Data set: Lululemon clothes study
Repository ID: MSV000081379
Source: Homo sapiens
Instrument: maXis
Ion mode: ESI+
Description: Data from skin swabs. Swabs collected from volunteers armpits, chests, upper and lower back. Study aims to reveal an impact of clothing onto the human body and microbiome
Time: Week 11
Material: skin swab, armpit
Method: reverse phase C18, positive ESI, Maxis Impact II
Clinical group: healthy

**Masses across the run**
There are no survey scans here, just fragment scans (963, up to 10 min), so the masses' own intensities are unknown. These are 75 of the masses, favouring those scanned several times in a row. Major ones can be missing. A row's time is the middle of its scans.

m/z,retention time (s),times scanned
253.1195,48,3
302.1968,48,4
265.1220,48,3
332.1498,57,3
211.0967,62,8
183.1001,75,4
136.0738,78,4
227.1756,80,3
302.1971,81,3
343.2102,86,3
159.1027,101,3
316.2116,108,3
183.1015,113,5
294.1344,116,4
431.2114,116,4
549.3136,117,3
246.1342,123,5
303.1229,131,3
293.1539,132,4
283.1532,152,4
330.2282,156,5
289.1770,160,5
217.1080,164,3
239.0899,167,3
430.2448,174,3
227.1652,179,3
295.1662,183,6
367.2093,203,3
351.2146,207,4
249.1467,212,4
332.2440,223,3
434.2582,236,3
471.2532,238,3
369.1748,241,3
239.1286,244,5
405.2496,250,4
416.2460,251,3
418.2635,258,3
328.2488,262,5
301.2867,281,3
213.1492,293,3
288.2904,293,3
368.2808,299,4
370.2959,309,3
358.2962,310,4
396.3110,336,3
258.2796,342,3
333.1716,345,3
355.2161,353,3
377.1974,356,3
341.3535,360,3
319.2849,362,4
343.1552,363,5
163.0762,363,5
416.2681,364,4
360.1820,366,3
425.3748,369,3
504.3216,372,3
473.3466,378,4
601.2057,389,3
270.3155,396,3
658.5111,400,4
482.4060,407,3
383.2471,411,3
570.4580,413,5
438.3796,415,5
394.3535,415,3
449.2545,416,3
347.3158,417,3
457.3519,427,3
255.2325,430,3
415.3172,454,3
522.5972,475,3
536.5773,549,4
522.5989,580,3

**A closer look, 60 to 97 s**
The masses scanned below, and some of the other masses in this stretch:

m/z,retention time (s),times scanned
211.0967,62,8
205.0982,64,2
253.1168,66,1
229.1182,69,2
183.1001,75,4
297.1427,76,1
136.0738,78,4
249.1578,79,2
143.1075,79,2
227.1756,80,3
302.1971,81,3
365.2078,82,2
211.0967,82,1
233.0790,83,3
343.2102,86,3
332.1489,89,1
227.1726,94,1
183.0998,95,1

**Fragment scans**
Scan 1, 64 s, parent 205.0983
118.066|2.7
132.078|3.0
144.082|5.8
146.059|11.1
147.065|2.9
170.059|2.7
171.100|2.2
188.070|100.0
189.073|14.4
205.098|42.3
Tentatively Tryptophan, NC(Cc1c[nH]c2ccccc12)C(=O)O (C11H12N2O2, [M+H]+). A better scan would help confirm this.
Chance of each structure for C11H12N2O2 [M+H]+: Tryptophan, NC(Cc1c[nH]c2ccccc12)C(=O)O: 0.67 | not listed: 0.33
Peak formulas, by exact mass: 144.082 C10H10N+ | 146.059 C9H8NO+ | 188.070 C11H10NO2+ | 205.098 precursor

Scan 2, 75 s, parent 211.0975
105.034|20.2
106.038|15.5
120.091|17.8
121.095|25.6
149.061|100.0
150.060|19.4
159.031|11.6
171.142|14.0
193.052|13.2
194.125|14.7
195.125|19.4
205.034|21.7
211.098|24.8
The ion is C11H15O4+. A better scan would help confirm this.

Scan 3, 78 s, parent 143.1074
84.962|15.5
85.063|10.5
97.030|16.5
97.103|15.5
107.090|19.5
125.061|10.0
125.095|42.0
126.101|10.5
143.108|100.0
Best ion formula, uncertain: C8H15O2+. A better scan would help confirm this.

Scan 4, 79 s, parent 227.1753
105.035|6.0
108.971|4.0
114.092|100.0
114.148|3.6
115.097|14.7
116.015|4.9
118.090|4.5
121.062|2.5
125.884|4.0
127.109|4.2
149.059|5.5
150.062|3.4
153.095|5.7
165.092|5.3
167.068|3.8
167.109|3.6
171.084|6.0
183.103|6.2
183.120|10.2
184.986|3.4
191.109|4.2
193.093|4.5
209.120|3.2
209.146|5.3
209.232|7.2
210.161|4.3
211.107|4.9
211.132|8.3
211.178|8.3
The ion is C12H23N2O2+. A better scan would help confirm this.
Peak formulas, by exact mass: 105.035 C7H5O+ | 114.092 C6H12NO+

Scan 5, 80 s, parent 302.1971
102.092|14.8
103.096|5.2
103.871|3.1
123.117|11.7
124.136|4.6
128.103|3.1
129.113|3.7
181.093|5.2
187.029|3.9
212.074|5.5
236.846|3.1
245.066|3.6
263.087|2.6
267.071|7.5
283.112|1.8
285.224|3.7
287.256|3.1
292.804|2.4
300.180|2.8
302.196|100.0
The ion is C15H28NO5+. A better scan would help confirm this.

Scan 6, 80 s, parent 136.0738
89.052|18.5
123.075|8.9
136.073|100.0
Best ion formula, uncertain: C6H11NNaO+. A better scan would help confirm this.

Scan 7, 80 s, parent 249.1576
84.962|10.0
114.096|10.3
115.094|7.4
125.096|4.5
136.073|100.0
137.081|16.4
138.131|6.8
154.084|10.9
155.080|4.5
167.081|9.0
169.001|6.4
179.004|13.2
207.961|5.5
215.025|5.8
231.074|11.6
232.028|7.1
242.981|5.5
The ion is C12H22N2NaO2+. A better scan would help confirm this.
Peak formulas, by exact mass: 125.096 C8H13O+ | 136.073 C6H11NNaO+ | 154.084 C6H13NNaO2+

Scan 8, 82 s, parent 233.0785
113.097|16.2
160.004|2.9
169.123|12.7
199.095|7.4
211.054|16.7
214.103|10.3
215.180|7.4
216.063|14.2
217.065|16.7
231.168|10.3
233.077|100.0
Best ion formula, uncertain: C11H14NaO4+. A better scan would help confirm this.

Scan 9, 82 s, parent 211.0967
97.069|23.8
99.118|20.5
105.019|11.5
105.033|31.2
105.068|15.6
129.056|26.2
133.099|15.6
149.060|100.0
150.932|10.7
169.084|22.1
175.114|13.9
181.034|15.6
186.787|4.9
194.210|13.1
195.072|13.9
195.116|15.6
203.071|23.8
Best ion formula, uncertain: C11H15O4+.
Chance of each structure for C11H14O4 [M+H]+: 2-(2-Hydroxyethoxy)ethyl benzoate, O=C(OCCOCCO)c1ccccc1: 0.46 | not listed: 0.54
Peak formulas, by exact mass: 105.019 C3H5O4+ | 105.033 C7H5O+ | 129.056 C6H9O3+ | 149.060 C9H9O2+ | 169.084 C9H13O3+

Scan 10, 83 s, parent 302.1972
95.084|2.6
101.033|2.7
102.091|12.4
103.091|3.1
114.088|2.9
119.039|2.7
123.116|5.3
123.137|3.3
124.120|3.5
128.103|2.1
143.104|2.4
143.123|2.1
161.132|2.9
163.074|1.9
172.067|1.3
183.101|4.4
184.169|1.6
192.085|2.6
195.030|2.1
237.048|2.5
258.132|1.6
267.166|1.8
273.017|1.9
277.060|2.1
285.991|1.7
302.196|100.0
Best ion formula, uncertain: C15H28NO5+. A better scan would help confirm this.

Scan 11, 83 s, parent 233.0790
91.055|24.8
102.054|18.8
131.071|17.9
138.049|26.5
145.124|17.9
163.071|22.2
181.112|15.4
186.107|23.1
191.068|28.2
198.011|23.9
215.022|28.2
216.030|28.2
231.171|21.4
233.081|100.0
Best ion formula, uncertain: C11H14NaO4+. A better scan would help confirm this.

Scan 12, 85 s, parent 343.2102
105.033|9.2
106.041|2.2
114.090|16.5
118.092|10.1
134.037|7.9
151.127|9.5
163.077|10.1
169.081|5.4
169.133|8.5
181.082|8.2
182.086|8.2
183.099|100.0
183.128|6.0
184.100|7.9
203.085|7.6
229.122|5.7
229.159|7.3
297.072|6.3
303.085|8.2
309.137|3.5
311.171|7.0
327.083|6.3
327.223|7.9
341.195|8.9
The ion is C16H32NaO6+. A better scan would help confirm this.
Peak formulas, by exact mass: 163.077 C10H11O2+ | 181.082 C8H14NaO3+ | 183.099 C8H16NaO3+

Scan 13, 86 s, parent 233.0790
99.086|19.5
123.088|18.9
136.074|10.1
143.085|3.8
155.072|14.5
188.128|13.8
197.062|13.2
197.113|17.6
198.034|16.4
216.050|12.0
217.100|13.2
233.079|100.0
Best ion formula, uncertain: C11H14NaO4+. A better scan would help confirm this.

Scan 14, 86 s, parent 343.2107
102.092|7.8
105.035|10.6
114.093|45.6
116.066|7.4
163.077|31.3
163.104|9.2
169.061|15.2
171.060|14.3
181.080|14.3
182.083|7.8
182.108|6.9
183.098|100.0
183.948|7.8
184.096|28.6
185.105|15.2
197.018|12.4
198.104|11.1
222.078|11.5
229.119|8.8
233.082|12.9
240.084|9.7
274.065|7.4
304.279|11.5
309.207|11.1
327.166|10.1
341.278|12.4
The ion is C16H32NaO6+. A better scan would help confirm this. Much of the strong signal is not assigned to this ion.

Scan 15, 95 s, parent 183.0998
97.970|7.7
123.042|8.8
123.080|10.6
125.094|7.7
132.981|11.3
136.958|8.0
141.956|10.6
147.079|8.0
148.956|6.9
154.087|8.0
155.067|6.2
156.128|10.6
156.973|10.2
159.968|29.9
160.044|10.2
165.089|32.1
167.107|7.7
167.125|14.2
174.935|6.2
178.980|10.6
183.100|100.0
Best ion formula, uncertain: C10H15O3+. A better scan would help confirm this.

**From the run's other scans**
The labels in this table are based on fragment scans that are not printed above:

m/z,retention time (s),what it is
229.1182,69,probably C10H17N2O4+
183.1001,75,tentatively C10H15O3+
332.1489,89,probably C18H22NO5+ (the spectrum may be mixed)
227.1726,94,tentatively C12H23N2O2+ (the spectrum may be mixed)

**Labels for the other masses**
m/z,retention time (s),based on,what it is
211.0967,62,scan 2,probably C11H15O4+
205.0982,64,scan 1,"tentatively Tryptophan, C11H12N2O2 [M+H]+"
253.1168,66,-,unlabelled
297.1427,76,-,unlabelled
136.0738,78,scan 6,tentatively C6H11NNaO+
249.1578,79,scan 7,probably C12H22N2NaO2+
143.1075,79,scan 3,tentatively C8H15O2+
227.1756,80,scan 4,probably C12H23N2O2+
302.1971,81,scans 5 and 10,probably C15H28NO5+
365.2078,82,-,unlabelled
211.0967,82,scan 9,tentatively C11H15O4+
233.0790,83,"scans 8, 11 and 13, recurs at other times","tentatively C11H14NaO4+ (perhaps background, or a peak's tail)"
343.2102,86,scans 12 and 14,probably C16H32NaO6+
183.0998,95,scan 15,tentatively C10H15O3+